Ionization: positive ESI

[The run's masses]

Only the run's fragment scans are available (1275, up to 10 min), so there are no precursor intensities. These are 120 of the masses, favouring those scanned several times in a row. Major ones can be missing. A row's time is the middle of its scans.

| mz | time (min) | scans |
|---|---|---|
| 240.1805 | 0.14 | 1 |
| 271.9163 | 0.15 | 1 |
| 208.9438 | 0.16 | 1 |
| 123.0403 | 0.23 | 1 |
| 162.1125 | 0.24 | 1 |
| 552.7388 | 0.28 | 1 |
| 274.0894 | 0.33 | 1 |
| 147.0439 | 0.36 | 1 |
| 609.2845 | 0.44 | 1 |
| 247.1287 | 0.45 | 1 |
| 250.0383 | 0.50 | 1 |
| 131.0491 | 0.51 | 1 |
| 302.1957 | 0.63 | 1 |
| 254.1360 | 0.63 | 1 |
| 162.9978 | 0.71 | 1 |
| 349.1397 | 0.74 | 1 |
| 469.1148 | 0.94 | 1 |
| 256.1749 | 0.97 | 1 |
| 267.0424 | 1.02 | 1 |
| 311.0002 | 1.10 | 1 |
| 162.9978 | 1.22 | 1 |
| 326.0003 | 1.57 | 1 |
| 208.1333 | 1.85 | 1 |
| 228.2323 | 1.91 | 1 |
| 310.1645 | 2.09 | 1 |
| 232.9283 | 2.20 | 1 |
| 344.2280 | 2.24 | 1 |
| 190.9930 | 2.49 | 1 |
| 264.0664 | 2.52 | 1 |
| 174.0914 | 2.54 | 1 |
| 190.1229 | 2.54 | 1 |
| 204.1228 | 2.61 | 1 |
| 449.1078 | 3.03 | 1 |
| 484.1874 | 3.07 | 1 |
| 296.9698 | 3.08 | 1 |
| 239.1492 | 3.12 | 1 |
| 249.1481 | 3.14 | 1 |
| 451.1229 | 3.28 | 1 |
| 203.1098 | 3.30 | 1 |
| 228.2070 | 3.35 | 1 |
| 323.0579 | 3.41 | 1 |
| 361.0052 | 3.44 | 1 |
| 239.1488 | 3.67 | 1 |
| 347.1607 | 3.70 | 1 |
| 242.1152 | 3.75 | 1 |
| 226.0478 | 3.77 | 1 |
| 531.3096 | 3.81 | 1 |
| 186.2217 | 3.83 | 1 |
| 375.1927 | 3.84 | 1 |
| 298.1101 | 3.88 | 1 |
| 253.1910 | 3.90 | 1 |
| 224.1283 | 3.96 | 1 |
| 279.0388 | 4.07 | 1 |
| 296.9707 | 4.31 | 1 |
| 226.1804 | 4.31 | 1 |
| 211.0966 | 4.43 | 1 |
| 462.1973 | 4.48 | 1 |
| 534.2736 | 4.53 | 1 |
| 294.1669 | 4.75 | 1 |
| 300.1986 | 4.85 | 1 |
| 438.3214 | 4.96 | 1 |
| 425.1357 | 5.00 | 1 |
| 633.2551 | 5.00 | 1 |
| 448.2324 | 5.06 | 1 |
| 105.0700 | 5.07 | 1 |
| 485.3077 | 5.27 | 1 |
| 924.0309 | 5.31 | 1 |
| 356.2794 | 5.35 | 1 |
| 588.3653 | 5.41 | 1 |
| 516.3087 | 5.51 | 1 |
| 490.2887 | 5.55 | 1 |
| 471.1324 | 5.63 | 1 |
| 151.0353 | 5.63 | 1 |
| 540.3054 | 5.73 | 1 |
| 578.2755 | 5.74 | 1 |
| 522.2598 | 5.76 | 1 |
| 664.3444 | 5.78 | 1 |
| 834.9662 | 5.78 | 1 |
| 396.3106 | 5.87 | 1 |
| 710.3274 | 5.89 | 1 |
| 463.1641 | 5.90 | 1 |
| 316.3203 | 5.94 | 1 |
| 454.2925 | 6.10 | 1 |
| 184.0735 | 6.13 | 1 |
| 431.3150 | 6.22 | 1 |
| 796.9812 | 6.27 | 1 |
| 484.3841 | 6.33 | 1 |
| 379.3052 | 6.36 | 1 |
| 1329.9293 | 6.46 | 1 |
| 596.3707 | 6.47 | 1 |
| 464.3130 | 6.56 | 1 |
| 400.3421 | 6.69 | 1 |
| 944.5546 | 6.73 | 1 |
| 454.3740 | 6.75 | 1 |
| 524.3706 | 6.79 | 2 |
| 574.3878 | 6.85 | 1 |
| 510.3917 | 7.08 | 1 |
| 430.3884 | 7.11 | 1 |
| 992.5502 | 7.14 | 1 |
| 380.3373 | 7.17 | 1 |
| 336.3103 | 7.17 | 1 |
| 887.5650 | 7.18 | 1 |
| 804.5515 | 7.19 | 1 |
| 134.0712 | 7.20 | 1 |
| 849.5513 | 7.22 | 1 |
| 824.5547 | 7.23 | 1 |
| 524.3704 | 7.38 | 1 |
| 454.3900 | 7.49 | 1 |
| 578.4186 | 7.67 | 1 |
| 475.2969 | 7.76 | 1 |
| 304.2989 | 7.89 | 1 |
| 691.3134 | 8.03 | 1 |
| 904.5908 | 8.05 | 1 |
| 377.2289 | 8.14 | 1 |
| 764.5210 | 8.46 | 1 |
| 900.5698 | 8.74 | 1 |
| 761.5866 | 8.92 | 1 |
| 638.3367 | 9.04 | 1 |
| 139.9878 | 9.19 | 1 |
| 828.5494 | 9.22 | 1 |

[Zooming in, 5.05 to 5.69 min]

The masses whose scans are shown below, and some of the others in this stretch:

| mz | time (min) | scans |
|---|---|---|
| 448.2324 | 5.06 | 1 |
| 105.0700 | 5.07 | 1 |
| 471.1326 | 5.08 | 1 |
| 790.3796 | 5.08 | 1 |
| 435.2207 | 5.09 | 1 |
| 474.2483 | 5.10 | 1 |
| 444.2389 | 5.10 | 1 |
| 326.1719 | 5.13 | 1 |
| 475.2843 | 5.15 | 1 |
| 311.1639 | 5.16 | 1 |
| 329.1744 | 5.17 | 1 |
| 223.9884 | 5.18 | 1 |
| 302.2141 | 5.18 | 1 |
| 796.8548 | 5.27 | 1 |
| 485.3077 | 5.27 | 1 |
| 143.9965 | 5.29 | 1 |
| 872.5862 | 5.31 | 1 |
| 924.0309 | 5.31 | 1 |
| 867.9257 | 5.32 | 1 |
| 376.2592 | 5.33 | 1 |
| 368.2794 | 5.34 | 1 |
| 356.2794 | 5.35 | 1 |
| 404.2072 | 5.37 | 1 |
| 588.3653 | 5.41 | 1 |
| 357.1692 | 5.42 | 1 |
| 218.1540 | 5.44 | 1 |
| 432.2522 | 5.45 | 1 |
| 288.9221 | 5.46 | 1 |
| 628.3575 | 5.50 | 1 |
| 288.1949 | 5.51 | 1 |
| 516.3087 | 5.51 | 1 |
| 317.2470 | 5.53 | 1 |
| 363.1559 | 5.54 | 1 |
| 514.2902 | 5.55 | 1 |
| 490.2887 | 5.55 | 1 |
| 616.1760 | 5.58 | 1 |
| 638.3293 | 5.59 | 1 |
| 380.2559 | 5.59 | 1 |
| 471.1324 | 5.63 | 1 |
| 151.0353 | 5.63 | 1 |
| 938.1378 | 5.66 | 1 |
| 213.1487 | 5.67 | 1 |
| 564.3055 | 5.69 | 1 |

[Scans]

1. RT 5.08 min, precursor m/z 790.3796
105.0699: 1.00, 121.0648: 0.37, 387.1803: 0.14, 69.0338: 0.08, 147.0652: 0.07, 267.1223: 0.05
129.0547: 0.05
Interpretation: Tentative composition C44H56NO12+. Another ion of the same compound would help confirm this. Confidence 0.68.
Peaks: 69.0338 = C4H5O+; 105.0699 = C8H9+; 121.0648 = C8H9O+; 129.0547 = C6H9O3+; 147.0652 = C6H11O4+; 267.1223 = C14H19O5+; 387.1803 = C22H27O6+

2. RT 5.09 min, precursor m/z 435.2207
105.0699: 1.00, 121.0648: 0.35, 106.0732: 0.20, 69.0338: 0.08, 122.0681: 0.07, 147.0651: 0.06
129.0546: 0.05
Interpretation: Small ions: 129.0546 C6H9O3+, 121.0648 C8H9O+, 105.0699 C8H9+, 69.0338 C4H5O+. No confident formula. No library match.

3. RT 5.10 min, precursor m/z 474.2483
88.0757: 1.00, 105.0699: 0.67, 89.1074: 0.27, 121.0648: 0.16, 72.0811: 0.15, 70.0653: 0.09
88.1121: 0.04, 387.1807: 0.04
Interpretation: Small ions: 121.0648 C8H9O+, 105.0699 C8H9+, 89.1074 C4H13N2+, 88.0757 C4H10NO+, 72.0811 C4H10N+, 70.0653 C4H8N+. No confident formula. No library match.

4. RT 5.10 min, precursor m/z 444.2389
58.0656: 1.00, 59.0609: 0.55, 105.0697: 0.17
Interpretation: Small ions: 105.0697 C8H9+, 59.0609 C2H7N2+, 58.0656 C3H8N+. Tentative formulas, best first: C26H30N5O2+, score 0.29. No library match.

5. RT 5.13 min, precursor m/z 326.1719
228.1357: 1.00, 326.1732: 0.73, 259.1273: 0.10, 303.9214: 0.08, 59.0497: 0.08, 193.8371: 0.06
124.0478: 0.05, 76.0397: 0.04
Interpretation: Tentative composition C18H25NNaO3+. Another ion of the same compound would help confirm this. Confidence 0.88.
Peaks: 59.0497 = C3H7O+; 76.0397 = C2H6NO2+; 228.1357 = C13H19NNaO+ (C5H6O2 lost); 326.1732 = C18H25NNaO3+ precursor

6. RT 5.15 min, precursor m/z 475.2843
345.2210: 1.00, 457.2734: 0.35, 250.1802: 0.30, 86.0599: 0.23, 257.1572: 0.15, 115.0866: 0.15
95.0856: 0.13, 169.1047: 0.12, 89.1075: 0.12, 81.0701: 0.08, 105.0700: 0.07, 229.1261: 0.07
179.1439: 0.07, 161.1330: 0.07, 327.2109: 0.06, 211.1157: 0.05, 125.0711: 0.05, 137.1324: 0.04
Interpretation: Ion C23H43N2O6S+, likely [M+H]+ of C23H42N2O6S; structure open. Confidence 0.85.
Peaks: 81.0701 = C6H9+; 86.0599 = C4H8NO+; 89.1075 = C4H13N2+; 95.0856 = C7H11+; 105.0700 = C8H9+; 115.0866 = C5H11N2O+; 125.0711 = C6H9N2O+; 137.1324 = C10H17+; 161.1330 = C12H17+; 169.1047 = C10H17S+; 179.1439 = C12H19O+; 211.1157 = C12H19OS+; 229.1261 = C12H21O2S+; 250.1802 = C15H24NO2+; 257.1572 = C14H25O2S+; 327.2109 = C17H31N2O2S+; 345.2210 = C17H33N2O3S+; 457.2734 = C23H41N2O5S+ (H2O lost)

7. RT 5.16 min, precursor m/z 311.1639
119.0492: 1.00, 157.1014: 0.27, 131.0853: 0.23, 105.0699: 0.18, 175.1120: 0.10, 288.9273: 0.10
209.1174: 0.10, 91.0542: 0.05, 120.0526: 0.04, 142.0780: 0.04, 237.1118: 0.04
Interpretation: Tentative composition C20H23O3+. A better scan would help confirm this. Confidence 0.80.
Peaks: 91.0542 = C7H7+; 105.0699 = C8H9+; 119.0492 = C8H7O+; 131.0853 = C10H11+; 157.1014 = C12H13+; 175.1120 = C12H15O+; 209.1174 = C12H17O3+

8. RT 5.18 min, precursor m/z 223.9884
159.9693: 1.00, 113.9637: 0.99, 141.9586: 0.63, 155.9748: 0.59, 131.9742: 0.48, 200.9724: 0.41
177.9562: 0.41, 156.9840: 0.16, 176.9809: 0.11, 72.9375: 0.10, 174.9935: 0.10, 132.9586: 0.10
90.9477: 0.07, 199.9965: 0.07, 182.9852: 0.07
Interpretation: Reads as inorganic or metal-containing ion. Confidence 0.80.

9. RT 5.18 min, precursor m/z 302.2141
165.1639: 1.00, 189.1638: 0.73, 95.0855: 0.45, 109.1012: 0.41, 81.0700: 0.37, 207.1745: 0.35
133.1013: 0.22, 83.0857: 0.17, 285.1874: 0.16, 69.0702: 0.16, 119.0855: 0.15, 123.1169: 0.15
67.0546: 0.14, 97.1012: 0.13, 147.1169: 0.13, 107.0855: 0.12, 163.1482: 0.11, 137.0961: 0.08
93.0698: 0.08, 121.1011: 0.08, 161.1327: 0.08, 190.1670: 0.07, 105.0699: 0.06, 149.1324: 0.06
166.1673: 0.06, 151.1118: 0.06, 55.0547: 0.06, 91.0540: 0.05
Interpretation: Tentative composition C16H32NO2S+. Confidence 0.81.
Peaks: 55.0547 = C4H7+; 67.0546 = C5H7+; 69.0702 = C5H9+; 81.0700 = C6H9+; 83.0857 = C6H11+; 91.0540 = C7H7+; 93.0698 = C7H9+; 95.0855 = C7H11+; 97.1012 = C7H13+; 105.0699 = C8H9+; 107.0855 = C8H11+; 109.1012 = C8H13+; 119.0855 = C9H11+; 121.1011 = C9H13+; 123.1169 = C9H15+; 133.1013 = C10H13+; 137.0961 = C9H13O+; 147.1169 = C11H15+; 149.1324 = C11H17+; 151.1118 = C10H15O+; 161.1327 = C12H17+; 163.1482 = C12H19+; 165.1639 = C12H21+; 189.1638 = C14H21+; 207.1745 = C14H23O+; 285.1874 = C16H29O2S+ (NH3 lost)

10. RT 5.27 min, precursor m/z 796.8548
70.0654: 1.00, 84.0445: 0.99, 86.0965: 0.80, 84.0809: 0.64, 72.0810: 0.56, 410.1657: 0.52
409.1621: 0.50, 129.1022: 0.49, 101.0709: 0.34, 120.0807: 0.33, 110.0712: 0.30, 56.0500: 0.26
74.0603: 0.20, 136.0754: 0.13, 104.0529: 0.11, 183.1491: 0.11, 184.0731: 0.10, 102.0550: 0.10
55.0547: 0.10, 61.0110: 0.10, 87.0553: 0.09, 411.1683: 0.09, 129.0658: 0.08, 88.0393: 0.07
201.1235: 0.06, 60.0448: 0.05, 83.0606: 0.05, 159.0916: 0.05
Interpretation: Small ions: 129.1022 C6H13N2O+, 129.0658 C5H9N2O2+, 120.0807 C8H10N+, 110.0712 C5H8N3+, 102.0550 C4H8NO2+, 101.0709 C4H9N2O+, 88.0393 C3H6NO2+, 87.0553 C3H7N2O+, 86.0965 C5H12N+, 84.0809 C5H10N+, 84.0445 C4H6NO+, 83.0606 C4H7N2+, 74.0603 C3H8NO+, 72.0810 C4H10N+, 70.0654 C4H8N+, 60.0448 C2H6NO+, 56.0500 C3H6N+, 55.0547 C4H7+. Often a marker: 120.0807 (phenylalanine immonium), 110.0712 (histidine immonium), 84.0809 (lysine or pipecolate immonium); isomers are possible. No confident formula. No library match.

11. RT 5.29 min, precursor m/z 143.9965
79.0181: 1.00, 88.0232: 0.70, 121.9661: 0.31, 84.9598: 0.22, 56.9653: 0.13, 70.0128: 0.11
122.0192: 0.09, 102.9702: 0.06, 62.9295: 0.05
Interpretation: Reads as inorganic or metal-containing ion. A better scan would help confirm this. Confidence 0.76.

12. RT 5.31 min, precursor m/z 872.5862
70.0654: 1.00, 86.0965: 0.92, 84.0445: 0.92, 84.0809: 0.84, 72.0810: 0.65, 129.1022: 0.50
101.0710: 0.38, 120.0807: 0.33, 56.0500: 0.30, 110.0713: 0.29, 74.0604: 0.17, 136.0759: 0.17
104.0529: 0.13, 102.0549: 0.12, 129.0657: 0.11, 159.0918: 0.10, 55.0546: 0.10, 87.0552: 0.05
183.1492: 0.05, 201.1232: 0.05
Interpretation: Small ions: 159.0918 C10H11N2+, 136.0759 C8H10NO+, 129.1022 C6H13N2O+, 129.0657 C5H9N2O2+, 120.0807 C8H10N+, 110.0713 C5H8N3+, 102.0549 C4H8NO2+, 101.0710 C4H9N2O+, 87.0552 C3H7N2O+, 86.0965 C5H12N+, 84.0809 C5H10N+, 84.0445 C4H6NO+, 74.0604 C3H8NO+, 72.0810 C4H10N+, 70.0654 C4H8N+, 56.0500 C3H6N+, 55.0546 C4H7+. Often a marker: 136.0759 (tyrosine immonium), 120.0807 (phenylalanine immonium), 110.0713 (histidine immonium); isomers are possible. No confident formula. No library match.

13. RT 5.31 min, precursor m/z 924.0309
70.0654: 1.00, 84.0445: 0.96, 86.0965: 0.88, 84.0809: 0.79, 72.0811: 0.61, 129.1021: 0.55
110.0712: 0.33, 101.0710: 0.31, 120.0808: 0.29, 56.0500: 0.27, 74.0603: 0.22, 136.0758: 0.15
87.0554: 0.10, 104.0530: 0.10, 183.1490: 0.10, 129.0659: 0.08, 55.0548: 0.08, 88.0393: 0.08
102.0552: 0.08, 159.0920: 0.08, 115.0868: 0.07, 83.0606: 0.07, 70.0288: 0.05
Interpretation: Small ions: 159.0920 C10H11N2+, 136.0758 C8H10NO+, 129.0659 C5H9N2O2+, 120.0808 C8H10N+, 115.0868 C5H11N2O+, 110.0712 C5H8N3+, 102.0552 C4H8NO2+, 101.0710 C4H9N2O+, 88.0393 C3H6NO2+, 87.0554 C3H7N2O+, 86.0965 C5H12N+, 84.0809 C5H10N+, 84.0445 C4H6NO+, 83.0606 C4H7N2+, 74.0603 C3H8NO+, 72.0811 C4H10N+, 70.0654 C4H8N+, 56.0500 C3H6N+, 55.0548 C4H7+. Often a marker: 136.0758 (tyrosine immonium), 120.0808 (phenylalanine immonium), 110.0712 (histidine immonium); isomers are possible. No confident formula. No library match.

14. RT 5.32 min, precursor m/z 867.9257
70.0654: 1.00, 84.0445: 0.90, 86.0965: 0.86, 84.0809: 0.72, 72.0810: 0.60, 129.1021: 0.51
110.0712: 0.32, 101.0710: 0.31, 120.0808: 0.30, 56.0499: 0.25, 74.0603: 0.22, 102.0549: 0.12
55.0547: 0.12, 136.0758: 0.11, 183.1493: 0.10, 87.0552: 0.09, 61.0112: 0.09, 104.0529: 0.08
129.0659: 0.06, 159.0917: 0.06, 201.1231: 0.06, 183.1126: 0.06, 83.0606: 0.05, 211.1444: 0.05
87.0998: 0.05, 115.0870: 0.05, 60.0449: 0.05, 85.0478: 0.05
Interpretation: Small ions: 159.0917 C10H11N2+, 136.0758 C8H10NO+, 129.0659 C5H9N2O2+, 120.0808 C8H10N+, 110.0712 C5H8N3+, 102.0549 C4H8NO2+, 101.0710 C4H9N2O+, 87.0552 C3H7N2O+, 86.0965 C5H12N+, 84.0809 C5H10N+, 84.0445 C4H6NO+, 83.0606 C4H7N2+, 74.0603 C3H8NO+, 72.0810 C4H10N+, 70.0654 C4H8N+, 56.0499 C3H6N+, 55.0547 C4H7+. Often a marker: 120.0808 (phenylalanine immonium), 110.0712 (histidine immonium), 86.0965 (leucine or isoleucine immonium); isomers are possible. No confident formula. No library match.

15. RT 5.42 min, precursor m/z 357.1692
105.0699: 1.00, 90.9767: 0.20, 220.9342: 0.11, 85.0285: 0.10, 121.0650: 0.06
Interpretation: Ion C21H25O5+, likely [M+H]+ of C21H24O5; structure open. Confidence 0.79.
Ranked candidates for C21H24O5 [M+H]+: Cc1ccc(C2OC(CO)C3OC(c4ccc(C)cc4)OCC3O2)cc1 (in silico) (0.14); none of these (0.86)
Peaks: 85.0285 = C4H5O2+; 105.0699 = C8H9+; 121.0650 = C8H9O+

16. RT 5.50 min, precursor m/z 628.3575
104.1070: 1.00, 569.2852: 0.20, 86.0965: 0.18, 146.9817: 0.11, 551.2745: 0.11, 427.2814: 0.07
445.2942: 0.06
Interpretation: Tentatively the lipid PC 22:2;O (C30H56NO9P, [M+Na]+). Confidence 0.56.
Peaks: 86.0965 = C5H12N+; 104.1070 = C5H14NO+; 146.9817 = C2H5NaO4P+; 569.2852 = C27H47NaO9P+ (C3H9N lost)

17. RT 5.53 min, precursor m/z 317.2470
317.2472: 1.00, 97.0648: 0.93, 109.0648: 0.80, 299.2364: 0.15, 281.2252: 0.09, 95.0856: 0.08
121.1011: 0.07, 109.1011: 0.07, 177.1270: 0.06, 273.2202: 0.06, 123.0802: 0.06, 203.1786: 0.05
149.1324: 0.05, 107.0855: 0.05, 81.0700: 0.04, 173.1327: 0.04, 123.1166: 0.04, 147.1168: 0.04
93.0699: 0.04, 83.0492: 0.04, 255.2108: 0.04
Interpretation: [M+H]+ of C21H32O2; best candidate, uncertain: 20-hydroxypregn-4-en-3-one, CC(O)C1CCC2C3CCC4=CC(=O)CCC4(C)C3CCC12C. Confidence 0.56. Likely class: Steroids and steroid derivatives.
Ranked candidates for C21H32O2 [M+H]+: 20-hydroxypregn-4-en-3-one, CC(O)C1CCC2C3CCC4=CC(=O)CCC4(C)C3CCC12C (0.56); Calusterone, CC1CC2=CC(=O)CCC2(C)C2CCC3(C)C(CCC3(C)O)C12 (0.07); CC1CC2=CC(=O)CCC2(C)C2CCC3(C)C(O)CCC3C12C (0.04); none of these (0.33)
Peaks: 81.0700 = C6H9+; 83.0492 = C5H7O+; 93.0699 = C7H9+; 95.0856 = C7H11+; 97.0648 = C6H9O+; 107.0855 = C8H11+; 109.0648 = C7H9O+; 109.1011 = C8H13+; 121.1011 = C9H13+; 123.0802 = C8H11O+; 123.1166 = C9H15+; 147.1168 = C11H15+; 149.1324 = C11H17+; 173.1327 = C13H17+; 177.1270 = C12H17O+; 203.1786 = C15H23+; 255.2108 = C19H27+ (C2H6O2 lost); 273.2202 = C19H29O+ (C2H4O lost); 281.2252 = C21H29+ (2 H2O lost); 299.2364 = C21H31O+ (H2O lost); 317.2472 = C21H33O2+ precursor

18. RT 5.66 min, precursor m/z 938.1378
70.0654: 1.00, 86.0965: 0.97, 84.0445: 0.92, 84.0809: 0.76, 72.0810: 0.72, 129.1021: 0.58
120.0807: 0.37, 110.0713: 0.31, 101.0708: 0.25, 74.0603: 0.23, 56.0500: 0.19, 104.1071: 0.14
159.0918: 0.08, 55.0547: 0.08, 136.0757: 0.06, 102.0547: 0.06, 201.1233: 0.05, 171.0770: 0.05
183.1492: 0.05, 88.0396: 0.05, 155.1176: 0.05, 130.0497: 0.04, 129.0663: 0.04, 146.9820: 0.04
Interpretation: Small ions: 159.0918 C10H11N2+, 136.0757 C8H10NO+, 120.0807 C8H10N+, 110.0713 C5H8N3+, 104.1071 C5H14NO+, 102.0547 C4H8NO2+, 101.0708 C4H9N2O+, 86.0965 C5H12N+, 84.0809 C5H10N+, 84.0445 C4H6NO+, 74.0603 C3H8NO+, 72.0810 C4H10N+, 70.0654 C4H8N+, 56.0500 C3H6N+, 55.0547 C4H7+. Often a marker: 120.0807 (phenylalanine immonium), 110.0713 (histidine immonium), 86.0965 (leucine or isoleucine immonium); isomers are possible. No confident formula. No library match.

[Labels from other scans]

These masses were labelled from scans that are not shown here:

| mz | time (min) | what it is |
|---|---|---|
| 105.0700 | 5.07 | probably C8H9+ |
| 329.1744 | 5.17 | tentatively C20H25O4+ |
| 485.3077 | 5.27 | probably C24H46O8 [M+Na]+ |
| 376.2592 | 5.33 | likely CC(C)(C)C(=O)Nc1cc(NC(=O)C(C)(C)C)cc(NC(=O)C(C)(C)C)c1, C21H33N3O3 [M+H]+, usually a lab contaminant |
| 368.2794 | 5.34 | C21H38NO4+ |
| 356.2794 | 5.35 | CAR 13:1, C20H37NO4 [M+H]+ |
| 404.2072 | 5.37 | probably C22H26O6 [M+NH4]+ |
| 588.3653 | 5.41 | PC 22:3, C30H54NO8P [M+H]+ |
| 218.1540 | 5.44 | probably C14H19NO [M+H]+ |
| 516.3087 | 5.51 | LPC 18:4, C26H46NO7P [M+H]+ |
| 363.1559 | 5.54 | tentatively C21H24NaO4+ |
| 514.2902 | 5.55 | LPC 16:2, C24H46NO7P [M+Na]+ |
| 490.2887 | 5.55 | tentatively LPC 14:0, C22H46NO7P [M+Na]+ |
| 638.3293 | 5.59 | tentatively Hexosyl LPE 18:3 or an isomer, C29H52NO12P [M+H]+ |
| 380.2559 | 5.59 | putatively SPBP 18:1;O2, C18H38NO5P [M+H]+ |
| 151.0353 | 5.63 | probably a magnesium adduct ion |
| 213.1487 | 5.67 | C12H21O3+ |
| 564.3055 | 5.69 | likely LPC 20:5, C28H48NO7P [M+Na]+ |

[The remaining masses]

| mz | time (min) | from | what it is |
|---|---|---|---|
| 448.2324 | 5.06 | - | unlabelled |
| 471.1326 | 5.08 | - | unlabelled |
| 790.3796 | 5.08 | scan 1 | tentatively C44H56NO12+ |
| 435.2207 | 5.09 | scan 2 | unlabelled |
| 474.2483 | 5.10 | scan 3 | unlabelled |
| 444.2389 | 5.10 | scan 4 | unlabelled |
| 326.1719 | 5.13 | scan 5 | tentatively C18H25NNaO3+ |
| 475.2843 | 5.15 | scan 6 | probably C23H42N2O6S [M+H]+ |
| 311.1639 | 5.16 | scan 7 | tentatively C20H23O3+ |
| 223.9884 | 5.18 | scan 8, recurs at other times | probably an inorganic or metal-containing ion (perhaps background, or a peak's tail) |
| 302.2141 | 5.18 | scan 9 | tentatively C16H32NO2S+ |
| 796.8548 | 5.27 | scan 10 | unlabelled |
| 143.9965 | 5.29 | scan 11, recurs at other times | probably an inorganic or metal-containing ion (perhaps background, or a peak's tail) |
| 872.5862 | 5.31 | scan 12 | unlabelled |
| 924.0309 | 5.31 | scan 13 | unlabelled |
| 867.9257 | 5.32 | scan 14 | unlabelled |
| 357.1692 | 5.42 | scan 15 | probably C21H24O5 [M+H]+ |
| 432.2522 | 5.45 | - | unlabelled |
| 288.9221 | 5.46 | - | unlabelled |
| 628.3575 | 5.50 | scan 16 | tentatively PC 22:2;O, C30H56NO9P [M+Na]+ |
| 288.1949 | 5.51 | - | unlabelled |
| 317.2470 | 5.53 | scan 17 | tentatively 20-hydroxypregn-4-en-3-one, C21H32O2 [M+H]+ |
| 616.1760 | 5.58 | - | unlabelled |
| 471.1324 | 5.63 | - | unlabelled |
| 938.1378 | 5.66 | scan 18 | unlabelled |